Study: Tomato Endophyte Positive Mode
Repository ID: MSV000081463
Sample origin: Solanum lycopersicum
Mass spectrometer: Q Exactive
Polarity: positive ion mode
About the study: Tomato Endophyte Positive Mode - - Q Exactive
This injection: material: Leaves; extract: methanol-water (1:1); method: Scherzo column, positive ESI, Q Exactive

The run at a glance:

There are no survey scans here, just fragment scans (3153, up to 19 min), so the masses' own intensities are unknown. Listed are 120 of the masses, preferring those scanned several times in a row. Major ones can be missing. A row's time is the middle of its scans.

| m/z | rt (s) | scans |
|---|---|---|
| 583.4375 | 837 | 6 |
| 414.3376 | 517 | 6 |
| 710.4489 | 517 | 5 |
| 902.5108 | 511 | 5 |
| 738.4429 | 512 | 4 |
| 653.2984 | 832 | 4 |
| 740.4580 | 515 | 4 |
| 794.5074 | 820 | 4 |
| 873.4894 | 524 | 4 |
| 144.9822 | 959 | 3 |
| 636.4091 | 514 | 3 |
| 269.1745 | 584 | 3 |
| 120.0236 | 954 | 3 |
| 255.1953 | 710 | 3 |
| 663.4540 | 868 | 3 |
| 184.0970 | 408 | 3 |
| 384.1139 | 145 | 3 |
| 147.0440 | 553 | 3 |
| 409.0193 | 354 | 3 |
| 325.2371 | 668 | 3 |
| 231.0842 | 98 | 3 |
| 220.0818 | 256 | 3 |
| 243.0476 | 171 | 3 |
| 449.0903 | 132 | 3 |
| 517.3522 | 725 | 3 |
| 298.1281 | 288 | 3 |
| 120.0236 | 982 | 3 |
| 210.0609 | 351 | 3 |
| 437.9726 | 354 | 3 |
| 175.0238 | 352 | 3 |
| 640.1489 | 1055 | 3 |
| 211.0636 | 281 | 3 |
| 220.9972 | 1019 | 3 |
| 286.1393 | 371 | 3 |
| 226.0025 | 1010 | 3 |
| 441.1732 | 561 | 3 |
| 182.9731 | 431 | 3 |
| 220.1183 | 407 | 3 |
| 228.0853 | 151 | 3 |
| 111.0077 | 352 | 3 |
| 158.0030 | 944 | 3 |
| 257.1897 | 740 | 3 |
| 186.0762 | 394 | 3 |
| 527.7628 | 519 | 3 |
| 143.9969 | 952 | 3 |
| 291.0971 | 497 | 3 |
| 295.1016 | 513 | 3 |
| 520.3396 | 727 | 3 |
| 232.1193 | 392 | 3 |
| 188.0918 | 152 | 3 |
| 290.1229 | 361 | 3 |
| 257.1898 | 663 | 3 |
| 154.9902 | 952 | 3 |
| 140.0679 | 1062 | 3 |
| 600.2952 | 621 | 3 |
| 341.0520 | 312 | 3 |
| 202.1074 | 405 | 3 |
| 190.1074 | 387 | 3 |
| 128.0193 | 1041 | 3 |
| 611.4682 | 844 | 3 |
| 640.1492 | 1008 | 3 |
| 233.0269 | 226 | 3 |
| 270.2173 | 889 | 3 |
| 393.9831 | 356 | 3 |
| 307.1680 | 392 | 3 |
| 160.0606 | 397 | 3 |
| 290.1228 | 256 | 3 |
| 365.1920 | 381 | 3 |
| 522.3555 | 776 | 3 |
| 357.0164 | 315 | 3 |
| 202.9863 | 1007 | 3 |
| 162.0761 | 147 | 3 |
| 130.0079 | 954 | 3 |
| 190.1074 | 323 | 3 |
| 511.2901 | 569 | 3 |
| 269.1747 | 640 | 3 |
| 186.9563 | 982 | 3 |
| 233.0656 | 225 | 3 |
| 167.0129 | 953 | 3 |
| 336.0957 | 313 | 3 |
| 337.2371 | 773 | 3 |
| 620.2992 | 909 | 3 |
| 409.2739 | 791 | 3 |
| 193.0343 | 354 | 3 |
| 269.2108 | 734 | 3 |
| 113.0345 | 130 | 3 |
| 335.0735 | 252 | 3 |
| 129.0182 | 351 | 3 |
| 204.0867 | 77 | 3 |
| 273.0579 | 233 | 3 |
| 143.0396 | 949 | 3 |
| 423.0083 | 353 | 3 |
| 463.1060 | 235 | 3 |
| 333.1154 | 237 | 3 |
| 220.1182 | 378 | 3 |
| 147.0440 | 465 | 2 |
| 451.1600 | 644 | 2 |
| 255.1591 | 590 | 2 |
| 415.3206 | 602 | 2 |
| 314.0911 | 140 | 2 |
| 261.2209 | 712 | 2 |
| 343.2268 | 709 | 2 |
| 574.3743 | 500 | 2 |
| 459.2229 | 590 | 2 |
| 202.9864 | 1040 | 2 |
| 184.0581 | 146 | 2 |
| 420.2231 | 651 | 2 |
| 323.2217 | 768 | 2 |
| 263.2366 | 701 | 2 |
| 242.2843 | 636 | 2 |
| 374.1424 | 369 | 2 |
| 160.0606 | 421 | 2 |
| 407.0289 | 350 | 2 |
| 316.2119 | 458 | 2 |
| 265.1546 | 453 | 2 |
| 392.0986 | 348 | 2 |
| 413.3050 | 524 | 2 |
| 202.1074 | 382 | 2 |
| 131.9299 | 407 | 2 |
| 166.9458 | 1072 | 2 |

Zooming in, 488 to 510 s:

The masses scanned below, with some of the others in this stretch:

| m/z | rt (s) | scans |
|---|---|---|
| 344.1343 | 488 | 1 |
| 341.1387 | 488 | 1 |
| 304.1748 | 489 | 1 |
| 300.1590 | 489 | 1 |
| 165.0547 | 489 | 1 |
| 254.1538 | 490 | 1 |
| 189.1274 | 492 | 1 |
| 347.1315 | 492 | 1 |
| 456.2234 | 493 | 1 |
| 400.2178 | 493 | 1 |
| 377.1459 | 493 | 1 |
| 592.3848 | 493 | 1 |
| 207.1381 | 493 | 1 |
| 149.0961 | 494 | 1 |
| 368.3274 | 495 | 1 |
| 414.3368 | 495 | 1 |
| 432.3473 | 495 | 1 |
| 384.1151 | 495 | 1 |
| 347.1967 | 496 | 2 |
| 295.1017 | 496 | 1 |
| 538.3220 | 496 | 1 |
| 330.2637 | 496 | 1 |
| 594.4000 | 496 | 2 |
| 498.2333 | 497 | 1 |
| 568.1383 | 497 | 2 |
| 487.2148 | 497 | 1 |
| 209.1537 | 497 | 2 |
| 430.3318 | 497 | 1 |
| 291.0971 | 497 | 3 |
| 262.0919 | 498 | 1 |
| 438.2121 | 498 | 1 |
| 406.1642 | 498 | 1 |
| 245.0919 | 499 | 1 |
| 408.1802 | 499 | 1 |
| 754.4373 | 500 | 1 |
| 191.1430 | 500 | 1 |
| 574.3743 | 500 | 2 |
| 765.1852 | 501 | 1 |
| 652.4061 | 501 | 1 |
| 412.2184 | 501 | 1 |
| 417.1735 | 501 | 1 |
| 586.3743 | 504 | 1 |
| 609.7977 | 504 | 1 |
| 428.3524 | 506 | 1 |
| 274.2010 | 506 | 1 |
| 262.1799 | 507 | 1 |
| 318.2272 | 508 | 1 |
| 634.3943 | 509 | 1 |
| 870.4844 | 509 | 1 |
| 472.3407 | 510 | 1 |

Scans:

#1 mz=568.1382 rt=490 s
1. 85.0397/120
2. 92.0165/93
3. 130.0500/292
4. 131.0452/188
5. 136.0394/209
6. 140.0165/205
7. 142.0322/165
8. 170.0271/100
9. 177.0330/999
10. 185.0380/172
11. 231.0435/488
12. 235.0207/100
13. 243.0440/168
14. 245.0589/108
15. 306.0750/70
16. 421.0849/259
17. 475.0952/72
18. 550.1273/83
Tentative composition C19H30N5O11S2+. This ion alone may not settle the call.
Peak assignments: 550.1273 C19H28N5O10S2+; 475.0952 C17H23N4O8S2+; 170.0271 C7H8NO2S+; 142.0322 C6H8NOS+; 140.0165 C6H6NOS+; 136.0394 C7H6NO2+; 131.0452 C4H7N2O3+; 130.0500 C5H8NO3+; 92.0165 C2H6NOS+; 85.0397 C3H5N2O+

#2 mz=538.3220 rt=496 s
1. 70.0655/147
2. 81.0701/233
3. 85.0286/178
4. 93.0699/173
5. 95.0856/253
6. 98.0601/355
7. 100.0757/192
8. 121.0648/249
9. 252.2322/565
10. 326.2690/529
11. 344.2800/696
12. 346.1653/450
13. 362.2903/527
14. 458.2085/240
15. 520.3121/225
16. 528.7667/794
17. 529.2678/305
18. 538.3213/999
Tentative composition C25H48NO11+.
Peak assignments: 538.3213 C25H48NO11+ precursor; 520.3121 C25H46NO10+; 362.2903 C19H40NO5+; 344.2800 C19H38NO4+; 326.2690 C19H36NO3+; 252.2322 C16H30NO+; 121.0648 C8H9O+; 100.0757 C5H10NO+; 98.0601 C5H8NO+; 95.0856 C7H11+; 93.0699 C7H9+; 85.0286 C4H5O2+; 81.0701 C6H9+; 70.0655 C4H8N+

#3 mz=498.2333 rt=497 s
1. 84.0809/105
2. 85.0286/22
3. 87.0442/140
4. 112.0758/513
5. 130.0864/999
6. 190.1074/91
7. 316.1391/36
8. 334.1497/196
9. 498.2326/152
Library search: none. Candidate ion formulas, none certain: C24H36NO10+, score 0.88. Under C24H36NO10+: peaks explained: 334.1497 C14H24NO8+, 190.1074 C8H16NO4+, 87.0442 C4H7O2+.

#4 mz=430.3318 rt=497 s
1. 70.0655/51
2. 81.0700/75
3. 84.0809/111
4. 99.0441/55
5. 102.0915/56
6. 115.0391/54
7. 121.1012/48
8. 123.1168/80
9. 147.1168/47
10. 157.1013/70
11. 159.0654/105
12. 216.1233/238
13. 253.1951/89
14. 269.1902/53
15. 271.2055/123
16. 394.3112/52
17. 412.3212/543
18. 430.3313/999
C27H44NO3+; most likely C27H43NO3 as [M+H]+. No structure assigned.
Peak assignments: 430.3313 C27H44NO3+ precursor; 412.3212 C27H42NO2+; 394.3112 C27H40NO+; 271.2055 C19H27O+; 269.1902 C19H25O+; 253.1951 C19H25+; 157.1013 C12H13+; 147.1168 C11H15+; 123.1168 C9H15+; 121.1012 C9H13+; 115.0391 C5H7O3+; 102.0915 C5H12NO+; 99.0441 C5H7O2+; 84.0809 C5H10N+; 81.0700 C6H9+; 70.0655 C4H8N+

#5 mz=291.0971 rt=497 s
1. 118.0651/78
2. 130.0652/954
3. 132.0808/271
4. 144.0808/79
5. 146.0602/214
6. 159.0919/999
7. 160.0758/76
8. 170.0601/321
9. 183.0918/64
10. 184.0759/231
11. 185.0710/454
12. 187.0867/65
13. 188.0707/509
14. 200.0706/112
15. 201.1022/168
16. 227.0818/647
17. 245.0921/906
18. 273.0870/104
Tentatively Malonyltryptophan, O=C(O)CC(=O)NC(Cc1c[nH]c2ccccc12)C(=O)O (C14H14N2O5, [M+H]+). Likely class: Carboxylic acids and derivatives.
Candidates for C14H14N2O5 [M+H]+, with the chance of each: Malonyltryptophan, O=C(O)CC(=O)NC(Cc1c[nH]c2ccccc12)C(=O)O, p=0.68; none of these, p=0.32
Peak assignments: 273.0870 C14H13N2O4+; 245.0921 C13H13N2O3+; 227.0818 C13H11N2O2+; 201.1022 C12H13N2O+; 200.0706 C12H10NO2+; 188.0707 C11H10NO2+; 187.0867 C11H11N2O+; 185.0710 C11H9N2O+; 184.0759 C12H10NO+; 183.0918 C12H11N2+; 170.0601 C11H8NO+; 160.0758 C10H10NO+; 159.0919 C10H11N2+; 146.0602 C9H8NO+; 144.0808 C10H10N+; 132.0808 C9H10N+; 130.0652 C9H8N+; 118.0651 C8H8N+

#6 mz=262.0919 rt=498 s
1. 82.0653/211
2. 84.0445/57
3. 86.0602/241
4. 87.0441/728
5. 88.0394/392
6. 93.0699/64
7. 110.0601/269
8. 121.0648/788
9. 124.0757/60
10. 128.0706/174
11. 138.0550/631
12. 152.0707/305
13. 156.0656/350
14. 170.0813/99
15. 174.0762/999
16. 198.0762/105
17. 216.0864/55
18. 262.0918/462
Composition C10H16NO7+; not identified further.
Peak assignments: 262.0918 C10H16NO7+ precursor; 216.0864 C9H14NO5+; 198.0762 C9H12NO4+; 174.0762 C7H12NO4+; 170.0813 C8H12NO3+; 156.0656 C7H10NO3+; 152.0707 C8H10NO2+; 138.0550 C7H8NO2+; 128.0706 C6H10NO2+; 124.0757 C7H10NO+; 121.0648 C8H9O+; 110.0601 C6H8NO+; 93.0699 C7H9+; 88.0394 C3H6NO2+; 87.0441 C4H7O2+; 86.0602 C4H8NO+; 84.0445 C4H6NO+; 82.0653 C5H8N+

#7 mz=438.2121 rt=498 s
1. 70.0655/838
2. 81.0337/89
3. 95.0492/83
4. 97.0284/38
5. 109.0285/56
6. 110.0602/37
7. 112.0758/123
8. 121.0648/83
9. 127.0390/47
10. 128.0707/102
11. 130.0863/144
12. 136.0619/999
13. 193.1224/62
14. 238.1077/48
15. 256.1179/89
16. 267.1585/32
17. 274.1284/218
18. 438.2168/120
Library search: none. Formula: undetermined. Small ions: 136.0619 C5H6N5+, 130.0863 C6H12NO2+, 128.0707 C6H10NO2+, 121.0648 C8H9O+, 112.0758 C6H10NO+, 109.0285 C6H5O2+, 95.0492 C6H7O+, 81.0337 C5H5O+, 70.0655 C4H8N+. Commonly read as 136.0619 (protonated adenine), 70.0655 (proline immonium), though other structures fit.

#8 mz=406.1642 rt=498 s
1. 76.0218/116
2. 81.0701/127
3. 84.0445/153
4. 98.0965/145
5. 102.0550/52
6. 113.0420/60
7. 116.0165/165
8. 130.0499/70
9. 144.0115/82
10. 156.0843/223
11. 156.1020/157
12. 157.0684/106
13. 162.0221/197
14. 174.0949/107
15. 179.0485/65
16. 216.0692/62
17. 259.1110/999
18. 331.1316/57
C16H28N3O7S+; most likely C16H27N3O7S as [M+H]+. No structure assigned.
Peak assignments: 331.1316 C14H23N2O5S+; 259.1110 C11H19N2O3S+; 216.0692 C9H14NO3S+; 174.0949 C8H16NOS+; 162.0221 C5H8NO3S+; 157.0684 C8H13OS+; 156.1020 C8H14NO2+; 156.0843 C8H14NS+; 144.0115 C5H6NO2S+; 130.0499 C5H8NO3+; 116.0165 C4H6NOS+; 113.0420 C6H9S+; 102.0550 C4H8NO2+; 98.0965 C6H12N+; 84.0445 C4H6NO+; 81.0701 C6H9+; 76.0218 C2H6NS+

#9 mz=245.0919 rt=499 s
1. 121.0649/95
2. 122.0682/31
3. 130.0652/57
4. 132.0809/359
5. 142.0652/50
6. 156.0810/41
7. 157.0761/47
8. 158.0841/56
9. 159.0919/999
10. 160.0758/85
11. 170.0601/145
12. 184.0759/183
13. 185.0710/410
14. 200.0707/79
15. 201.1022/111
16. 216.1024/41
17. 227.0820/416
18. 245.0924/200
Composition C13H13N2O3+; not identified further.
Peak assignments: 245.0924 C13H13N2O3+ precursor; 227.0820 C13H11N2O2+; 201.1022 C12H13N2O+; 200.0707 C12H10NO2+; 185.0710 C11H9N2O+; 184.0759 C12H10NO+; 170.0601 C11H8NO+; 160.0758 C10H10NO+; 159.0919 C10H11N2+; 157.0761 C10H9N2+; 156.0810 C11H10N+; 142.0652 C10H8N+; 132.0809 C9H10N+; 130.0652 C9H8N+; 121.0649 C8H9O+

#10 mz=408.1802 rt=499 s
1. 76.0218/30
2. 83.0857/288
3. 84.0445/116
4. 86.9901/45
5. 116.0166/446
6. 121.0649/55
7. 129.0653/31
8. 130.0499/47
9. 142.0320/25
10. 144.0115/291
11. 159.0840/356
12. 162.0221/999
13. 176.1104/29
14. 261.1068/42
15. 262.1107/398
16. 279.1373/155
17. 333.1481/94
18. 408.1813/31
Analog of S-hexyl-glutathione (CCCCCCSCC(NC(=O)CCC(N)C(=O)O)C(=O)NCC(=O)O); mass difference +15.9949, +O. So [M+H]+ of C16H29N3O7S. The link is tentative.
Peak assignments: 408.1813 C16H30N3O7S+ precursor; 333.1481 C14H25N2O5S+; 279.1373 C11H23N2O4S+; 262.1107 C11H20NO4S+; 176.1104 C8H18NOS+; 162.0221 C5H8NO3S+; 159.0840 C8H15OS+; 144.0115 C5H6NO2S+; 130.0499 C5H8NO3+; 129.0653 C5H9N2O2+; 116.0166 C4H6NOS+; 86.9901 C3H3OS+; 84.0445 C4H6NO+; 83.0857 C6H11+; 76.0218 C2H6NS+

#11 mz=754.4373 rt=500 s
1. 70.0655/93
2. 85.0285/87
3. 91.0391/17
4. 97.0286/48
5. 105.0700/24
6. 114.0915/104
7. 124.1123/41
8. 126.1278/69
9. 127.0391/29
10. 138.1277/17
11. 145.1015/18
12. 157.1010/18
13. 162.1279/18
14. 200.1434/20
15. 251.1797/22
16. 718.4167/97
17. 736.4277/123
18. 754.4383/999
C39H64NO13+; most likely C39H63NO13 as [M+H]+. No structure assigned. Likely class: Steroids and steroid derivatives.
Candidates for C39H63NO13 [M+H]+, with the chance of each: CC1CCC2(NC1)OC1CC3C4CC=C5CC(OC6OC(CO)C(OC7OC(CO)C(O)C(O)C7O)C(O)C6O)CCC5(C)C4CC(O)C3(C)C1C2C (in silico), p=0.15; none of these, p=0.85
Peak assignments: 754.4383 C39H64NO13+ precursor; 736.4277 C39H62NO12+; 718.4167 C39H60NO11+; 251.1797 C19H23+; 200.1434 C14H18N+; 162.1279 C11H16N+; 157.1010 C12H13+; 145.1015 C11H13+; 138.1277 C9H16N+; 127.0391 C6H7O3+; 126.1278 C8H16N+; 124.1123 C8H14N+; 114.0915 C6H12NO+; 105.0700 C8H9+; 97.0286 C5H5O2+; 91.0391 C3H7O3+; 85.0285 C4H5O2+; 70.0655 C4H8N+

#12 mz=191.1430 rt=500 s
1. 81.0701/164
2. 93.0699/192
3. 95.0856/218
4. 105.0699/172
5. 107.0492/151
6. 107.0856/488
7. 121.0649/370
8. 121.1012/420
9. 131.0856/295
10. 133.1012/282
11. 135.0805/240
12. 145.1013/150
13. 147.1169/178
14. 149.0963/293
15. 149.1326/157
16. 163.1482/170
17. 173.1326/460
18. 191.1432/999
Level 3: related to the [M+H-H2O]+ ion of 3-(2-methylpropyl)-3a,4,5,6-tetrahydro-2-benzofuran-1(3h)-one, CC(C)CC1OC(=O)C2=CCCCC21, with +CH2 (+14.0157 Da). Ion formula C13H19O+. Likely change: one more CH2 (methylated form or homolog). Treat the relationship as a lead only.
Peak assignments: 191.1432 C13H19O+ precursor; 173.1326 C13H17+; 163.1482 C12H19+; 149.1326 C11H17+; 149.0963 C10H13O+; 147.1169 C11H15+; 145.1013 C11H13+; 135.0805 C9H11O+; 133.1012 C10H13+; 131.0856 C10H11+; 121.1012 C9H13+; 121.0649 C8H9O+; 107.0856 C8H11+; 107.0492 C7H7O+; 105.0699 C8H9+; 95.0856 C7H11+; 93.0699 C7H9+; 81.0701 C6H9+

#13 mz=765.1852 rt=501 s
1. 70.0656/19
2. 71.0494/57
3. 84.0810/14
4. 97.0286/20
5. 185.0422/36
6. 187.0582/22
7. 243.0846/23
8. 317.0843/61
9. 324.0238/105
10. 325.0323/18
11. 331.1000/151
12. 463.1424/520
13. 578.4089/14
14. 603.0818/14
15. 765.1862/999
C32H38NaO20+; most likely C32H38O20 as [M+Na]+. No structure assigned.
Candidates for C32H38O20 [M+Na]+, with the chance of each: CC1OC(OCC2OC(Oc3c(-c4ccc(O)c(O)c4)oc4cc(O)cc(O)c4c3=O)C(OC3OCC(O)(CO)C3O)C(O)C2O)C(O)C(O)C1O, p=0.15; CC1OC(OCC2OC(Oc3c(-c4ccc(O)c(O)c4)oc4cc(O)cc(O)c4c3=O)C(O)C(OC3OCC(O)(CO)C3O)C2O)C(O)C(O)C1O, p=0.12; quercetin 3-(2G-xylosylrutinoside), CC1OC(OCC2OC(Oc3c(-c4ccc(O)c(O)c4)oc4cc(O)cc(O)c4c3=O)C(OC3OCC(O)C(O)C3O)C(O)C2O)C(O)C(O)C1O, p=0.07; none of these, p=0.66
Peak assignments: 765.1862 C32H38NaO20+ precursor; 463.1424 C17H28NaO13+; 331.1000 C12H20NaO9+; 324.0238 C15H9NaO7+•; 317.0843 C11H18NaO9+; 243.0846 C9H16NaO6+; 187.0582 C6H12NaO5+; 185.0422 C6H10NaO5+; 71.0494 C4H7O+

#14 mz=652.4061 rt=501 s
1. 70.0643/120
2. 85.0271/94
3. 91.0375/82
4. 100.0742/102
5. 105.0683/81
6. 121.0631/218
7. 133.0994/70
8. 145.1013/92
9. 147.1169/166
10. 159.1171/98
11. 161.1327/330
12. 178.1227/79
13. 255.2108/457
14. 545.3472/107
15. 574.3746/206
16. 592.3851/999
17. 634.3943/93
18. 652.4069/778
C35H58NO10+; most likely C35H57NO10 as [M+H]+. No structure assigned.
Candidates for C35H57NO10 [M+H]+, with the chance of each: CC(=O)OC1CC(CO)CNC12OC1CC3C4CCC5CC(OC6OC(CO)C(O)C(O)C6O)CCC5(C)C4CCC3(C)C1C2C (in silico), p=0.11; none of these, p=0.89
Peak assignments: 652.4069 C35H58NO10+ precursor; 634.3943 C35H56NO9+; 592.3851 C33H54NO8+; 574.3746 C33H52NO7+; 545.3472 C32H49O7+; 255.2108 C19H27+; 178.1227 C11H16NO+; 161.1327 C12H17+; 159.1171 C12H15+; 147.1169 C11H15+; 145.1013 C11H13+; 70.0643 C4H8N+

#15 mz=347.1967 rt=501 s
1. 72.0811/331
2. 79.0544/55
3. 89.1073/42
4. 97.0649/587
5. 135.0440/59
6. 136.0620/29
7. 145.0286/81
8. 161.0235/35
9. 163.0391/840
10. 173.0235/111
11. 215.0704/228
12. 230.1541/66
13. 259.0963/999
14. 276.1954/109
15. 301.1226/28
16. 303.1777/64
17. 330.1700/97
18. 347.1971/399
C19H27N2O4+; most likely C19H26N2O4 as [M+H]+. No structure assigned.
Peak assignments: 347.1971 C19H27N2O4+ precursor; 330.1700 C19H24NO4+; 276.1954 C17H26NO2+; 259.0963 C15H15O4+; 230.1541 C15H20NO+; 215.0704 C13H11O3+; 163.0391 C9H7O3+; 145.0286 C9H5O2+; 135.0440 C8H7O2+; 97.0649 C6H9O+; 89.1073 C4H13N2+; 79.0544 C6H7+; 72.0811 C4H10N+

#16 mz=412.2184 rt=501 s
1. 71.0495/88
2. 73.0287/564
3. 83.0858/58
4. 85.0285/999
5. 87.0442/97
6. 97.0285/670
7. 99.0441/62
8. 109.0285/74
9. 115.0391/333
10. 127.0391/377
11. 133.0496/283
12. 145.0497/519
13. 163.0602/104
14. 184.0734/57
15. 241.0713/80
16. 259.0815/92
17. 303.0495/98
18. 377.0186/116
Formula C17H30O10, ion [M+NH4]+. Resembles 3-Hexenylvicianoside (OC1C(OCC2OC(OCCC=CCC)C(O)C(O)C2O)OCC(O)C1O) but not peak for peak; possibly an isomer.
Peak assignments: 163.0602 C6H11O5+; 145.0497 C6H9O4+; 133.0496 C5H9O4+; 127.0391 C6H7O3+; 115.0391 C5H7O3+; 109.0285 C6H5O2+; 99.0441 C5H7O2+; 97.0285 C5H5O2+; 85.0285 C4H5O2+; 83.0858 C6H11+; 73.0287 C3H5O2+; 71.0495 C4H7O+

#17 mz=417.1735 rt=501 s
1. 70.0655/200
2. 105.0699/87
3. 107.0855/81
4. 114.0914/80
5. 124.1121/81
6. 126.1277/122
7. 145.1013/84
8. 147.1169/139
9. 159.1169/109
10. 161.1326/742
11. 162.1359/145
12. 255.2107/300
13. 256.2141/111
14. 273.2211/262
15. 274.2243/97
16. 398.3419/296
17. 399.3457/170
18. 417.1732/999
Appears at about the same time as scan 16, and together they fit one molecule, C17H30O10, as [M+NH4]+ there and [M+Na]+ here. From this scan alone: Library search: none. Formula: undetermined. Small ions: 161.1326 C12H17+, 159.1169 C12H15+, 147.1169 C11H15+, 145.1013 C11H13+, 126.1277 C8H16N+, 124.1121 C8H14N+, 114.0914 C6H12NO+, 107.0855 C8H11+, 105.0699 C8H9+, 70.0655 C4H8N+. Commonly read as 70.0655 (proline immonium), though other structures fit.

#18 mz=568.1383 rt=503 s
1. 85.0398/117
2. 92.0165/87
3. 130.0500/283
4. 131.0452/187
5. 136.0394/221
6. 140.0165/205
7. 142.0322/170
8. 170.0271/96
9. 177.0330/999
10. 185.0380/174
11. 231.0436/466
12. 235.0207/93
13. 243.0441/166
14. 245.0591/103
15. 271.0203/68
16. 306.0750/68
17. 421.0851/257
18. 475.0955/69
Tentative composition C19H30N5O11S2+. This ion alone may not settle the call.
Peak assignments: 475.0955 C17H23N4O8S2+; 170.0271 C7H8NO2S+; 142.0322 C6H8NOS+; 140.0165 C6H6NOS+; 136.0394 C7H6NO2+; 131.0452 C4H7N2O3+; 130.0500 C5H8NO3+; 92.0165 C2H6NOS+; 85.0398 C3H5N2O+

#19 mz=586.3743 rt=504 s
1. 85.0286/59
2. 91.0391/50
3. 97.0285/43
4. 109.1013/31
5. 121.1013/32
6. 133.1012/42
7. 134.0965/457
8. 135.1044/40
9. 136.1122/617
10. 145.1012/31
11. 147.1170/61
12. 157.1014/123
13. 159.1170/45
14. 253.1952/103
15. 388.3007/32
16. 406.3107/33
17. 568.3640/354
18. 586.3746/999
Composition C34H52NO7+; not identified further.
Peak assignments: 586.3746 C34H52NO7+ precursor; 568.3640 C34H50NO6+; 406.3107 C28H40NO+; 388.3007 C28H38N+; 253.1952 C19H25+; 159.1170 C12H15+; 157.1014 C12H13+; 147.1170 C11H15+; 145.1012 C11H13+; 136.1122 C9H14N+; 134.0965 C9H12N+; 133.1012 C10H13+; 121.1013 C9H13+; 109.1013 C8H13+; 97.0285 C5H5O2+; 91.0391 C3H7O3+; 85.0286 C4H5O2+

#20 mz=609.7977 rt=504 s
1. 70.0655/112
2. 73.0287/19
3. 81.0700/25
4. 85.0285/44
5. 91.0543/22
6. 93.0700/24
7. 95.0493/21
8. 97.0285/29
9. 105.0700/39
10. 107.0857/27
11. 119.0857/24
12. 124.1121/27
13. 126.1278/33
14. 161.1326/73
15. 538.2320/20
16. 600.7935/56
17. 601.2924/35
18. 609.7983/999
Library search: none. Formula: undetermined. Small ions: 161.1326 C12H17+, 126.1278 C8H16N+, 124.1121 C8H14N+, 119.0857 C9H11+, 107.0857 C8H11+, 105.0700 C8H9+, 97.0285 C5H5O2+, 95.0493 C6H7O+, 93.0700 C7H9+, 91.0543 C7H7+, 85.0285 C4H5O2+, 81.0700 C6H9+, 73.0287 C3H5O2+, 70.0655 C4H8N+. Commonly read as 91.0543 (benzyl or tropylium), 70.0655 (proline immonium), though other structures fit.

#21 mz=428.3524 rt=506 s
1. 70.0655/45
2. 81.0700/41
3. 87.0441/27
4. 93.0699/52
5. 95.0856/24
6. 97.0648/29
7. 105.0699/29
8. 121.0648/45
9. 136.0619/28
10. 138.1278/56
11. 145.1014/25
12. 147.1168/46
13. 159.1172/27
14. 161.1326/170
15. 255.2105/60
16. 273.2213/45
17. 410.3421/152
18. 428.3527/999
Composition C28H46NO2+; not identified further.
Peak assignments: 428.3527 C28H46NO2+ precursor; 410.3421 C28H44NO+; 273.2213 C19H29O+; 255.2105 C19H27+; 161.1326 C12H17+; 159.1172 C12H15+; 147.1168 C11H15+; 145.1014 C11H13+; 138.1278 C9H16N+; 121.0648 C8H9O+; 105.0699 C8H9+; 97.0648 C6H9O+; 95.0856 C7H11+; 93.0699 C7H9+; 87.0441 C4H7O2+; 81.0700 C6H9+; 70.0655 C4H8N+

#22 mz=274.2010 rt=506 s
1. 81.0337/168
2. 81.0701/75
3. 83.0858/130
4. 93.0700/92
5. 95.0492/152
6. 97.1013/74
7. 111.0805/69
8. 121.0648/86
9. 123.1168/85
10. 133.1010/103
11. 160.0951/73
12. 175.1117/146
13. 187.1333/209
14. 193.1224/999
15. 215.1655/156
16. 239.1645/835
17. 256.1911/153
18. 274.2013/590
Tentative composition C14H28NO4+.
Peak assignments: 274.2013 C14H28NO4+ precursor; 256.1911 C14H26NO3+; 239.1645 C14H23O3+; 193.1224 C12H17O2+; 187.1333 C10H19O3+; 175.1117 C12H15O+; 133.1010 C10H13+; 123.1168 C9H15+; 121.0648 C8H9O+; 111.0805 C7H11O+; 97.1013 C7H13+; 95.0492 C6H7O+; 93.0700 C7H9+; 83.0858 C6H11+; 81.0701 C6H9+; 81.0337 C5H5O+

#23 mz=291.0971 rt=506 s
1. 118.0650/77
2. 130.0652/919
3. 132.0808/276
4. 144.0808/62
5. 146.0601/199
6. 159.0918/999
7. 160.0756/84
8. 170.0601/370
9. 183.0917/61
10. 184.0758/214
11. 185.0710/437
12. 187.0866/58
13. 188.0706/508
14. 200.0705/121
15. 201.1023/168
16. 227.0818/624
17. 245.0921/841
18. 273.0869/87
Tentatively Malonyltryptophan, O=C(O)CC(=O)NC(Cc1c[nH]c2ccccc12)C(=O)O (C14H14N2O5, [M+H]+). Likely class: Carboxylic acids and derivatives.
Candidates for C14H14N2O5 [M+H]+, with the chance of each: Malonyltryptophan, O=C(O)CC(=O)NC(Cc1c[nH]c2ccccc12)C(=O)O, p=0.68; none of these, p=0.32
Peak assignments: 273.0869 C14H13N2O4+; 245.0921 C13H13N2O3+; 227.0818 C13H11N2O2+; 201.1023 C12H13N2O+; 200.0705 C12H10NO2+; 188.0706 C11H10NO2+; 187.0866 C11H11N2O+; 185.0710 C11H9N2O+; 184.0758 C12H10NO+; 183.0917 C12H11N2+; 170.0601 C11H8NO+; 160.0756 C10H10NO+; 159.0918 C10H11N2+; 146.0601 C9H8NO+; 144.0808 C10H10N+; 132.0808 C9H10N+; 130.0652 C9H8N+; 118.0650 C8H8N+

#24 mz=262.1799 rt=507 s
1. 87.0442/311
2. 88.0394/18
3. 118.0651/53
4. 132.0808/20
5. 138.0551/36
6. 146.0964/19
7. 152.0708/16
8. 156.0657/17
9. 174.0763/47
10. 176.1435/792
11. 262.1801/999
Composition C16H24NO2+; not identified further.
Peak assignments: 262.1801 C16H24NO2+ precursor; 176.1435 C12H18N+; 138.0551 C7H8NO2+; 118.0651 C8H8N+; 87.0442 C4H7O2+

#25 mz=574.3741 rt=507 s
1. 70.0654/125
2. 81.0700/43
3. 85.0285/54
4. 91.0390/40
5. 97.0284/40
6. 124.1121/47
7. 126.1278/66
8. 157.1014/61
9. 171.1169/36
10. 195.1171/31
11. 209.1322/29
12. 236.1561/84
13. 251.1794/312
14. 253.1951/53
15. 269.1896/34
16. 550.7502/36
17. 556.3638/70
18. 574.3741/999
Composition C33H52NO7+; not identified further.
Peak assignments: 574.3741 C33H52NO7+ precursor; 556.3638 C33H50NO6+; 269.1896 C19H25O+; 253.1951 C19H25+; 251.1794 C19H23+; 236.1561 C18H20+•; 209.1322 C16H17+; 195.1171 C15H15+; 171.1169 C13H15+; 157.1014 C12H13+; 126.1278 C8H16N+; 124.1121 C8H14N+; 97.0284 C5H5O2+; 91.0390 C3H7O3+; 85.0285 C4H5O2+; 81.0700 C6H9+; 70.0654 C4H8N+

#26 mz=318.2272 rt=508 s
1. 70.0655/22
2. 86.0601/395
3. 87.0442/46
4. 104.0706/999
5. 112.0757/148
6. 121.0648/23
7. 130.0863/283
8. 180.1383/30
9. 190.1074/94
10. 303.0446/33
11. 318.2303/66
Best formula C16H31NO5 as [M+H]+; not identified further.
Peak assignments: 318.2303 C16H32NO5+ precursor; 190.1074 C8H16NO4+; 130.0863 C6H12NO2+; 112.0757 C6H10NO+; 104.0706 C4H10NO2+; 87.0442 C4H7O2+; 86.0601 C4H8NO+

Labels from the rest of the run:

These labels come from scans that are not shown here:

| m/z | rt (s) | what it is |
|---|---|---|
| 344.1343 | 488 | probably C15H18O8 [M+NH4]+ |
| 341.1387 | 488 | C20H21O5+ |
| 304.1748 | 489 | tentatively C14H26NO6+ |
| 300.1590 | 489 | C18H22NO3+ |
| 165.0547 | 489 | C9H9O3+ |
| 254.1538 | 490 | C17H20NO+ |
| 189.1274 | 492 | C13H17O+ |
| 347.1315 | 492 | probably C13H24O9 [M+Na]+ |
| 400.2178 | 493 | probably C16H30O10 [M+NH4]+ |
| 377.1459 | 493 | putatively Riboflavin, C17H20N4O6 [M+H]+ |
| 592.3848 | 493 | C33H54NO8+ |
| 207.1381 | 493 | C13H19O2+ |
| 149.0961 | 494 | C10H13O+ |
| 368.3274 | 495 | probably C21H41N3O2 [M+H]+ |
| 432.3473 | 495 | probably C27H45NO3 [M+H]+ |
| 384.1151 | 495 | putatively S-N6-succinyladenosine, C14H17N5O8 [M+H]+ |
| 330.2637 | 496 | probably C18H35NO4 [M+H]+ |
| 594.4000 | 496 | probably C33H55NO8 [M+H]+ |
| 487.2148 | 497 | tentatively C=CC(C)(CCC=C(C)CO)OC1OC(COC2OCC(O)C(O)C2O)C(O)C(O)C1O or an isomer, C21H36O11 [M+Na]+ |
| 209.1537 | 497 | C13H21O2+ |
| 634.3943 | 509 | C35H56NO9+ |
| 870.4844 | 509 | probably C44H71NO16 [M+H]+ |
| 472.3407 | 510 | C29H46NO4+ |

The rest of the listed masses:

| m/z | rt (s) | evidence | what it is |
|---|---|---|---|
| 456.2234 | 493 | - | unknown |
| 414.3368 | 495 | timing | probably [M+H-H2O]+ of the molecule that gives 432.3473 (C27H45NO3) |
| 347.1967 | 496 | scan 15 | probably C19H26N2O4 [M+H]+ |
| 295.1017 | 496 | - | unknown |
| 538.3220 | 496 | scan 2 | tentatively C25H48NO11+ |
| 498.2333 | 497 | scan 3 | unknown |
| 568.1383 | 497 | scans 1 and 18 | tentatively C19H30N5O11S2+ |
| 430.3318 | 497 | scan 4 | probably C27H43NO3 [M+H]+ |
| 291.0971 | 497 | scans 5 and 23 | tentatively Malonyltryptophan, C14H14N2O5 [M+H]+ |
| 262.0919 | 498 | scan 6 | C10H16NO7+ |
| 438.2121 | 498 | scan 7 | unknown |
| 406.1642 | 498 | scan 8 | probably C16H27N3O7S [M+H]+ |
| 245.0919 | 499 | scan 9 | C13H13N2O3+ |
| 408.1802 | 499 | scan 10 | probably C16H29N3O7S [M+H]+ |
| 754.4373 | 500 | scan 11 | probably C39H63NO13 [M+H]+ |
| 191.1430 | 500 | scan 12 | C13H19O+ |
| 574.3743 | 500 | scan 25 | C33H52NO7+ |
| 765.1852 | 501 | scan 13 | probably C32H38O20 [M+Na]+ |
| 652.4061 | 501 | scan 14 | probably C35H57NO10 [M+H]+ |
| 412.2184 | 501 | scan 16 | tentatively 3-Hexenylvicianoside or an isomer, C17H30O10 [M+NH4]+ |
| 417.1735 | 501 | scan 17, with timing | probably [M+Na]+ of the molecule that gives 412.2184 (tentatively 3-Hexenylvicianoside or an isomer) |
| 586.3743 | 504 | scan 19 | C34H52NO7+ |
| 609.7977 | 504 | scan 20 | unknown |
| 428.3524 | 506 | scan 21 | C28H46NO2+ |
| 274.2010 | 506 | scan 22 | tentatively C14H28NO4+ |
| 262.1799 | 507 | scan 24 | C16H24NO2+ |
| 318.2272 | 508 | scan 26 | probably C16H31NO5 [M+H]+ |

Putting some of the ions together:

- At 495 s, 2 masses probably come from one molecule, C27H45NO3: 432.3473 [M+H]+ and 414.3368 [M+H-H2O]+.
- At 501 s, 2 masses probably come from one molecule, tentatively 3-Hexenylvicianoside or an isomer (C17H30O10): 412.2184 [M+NH4]+ and 417.1735 [M+Na]+.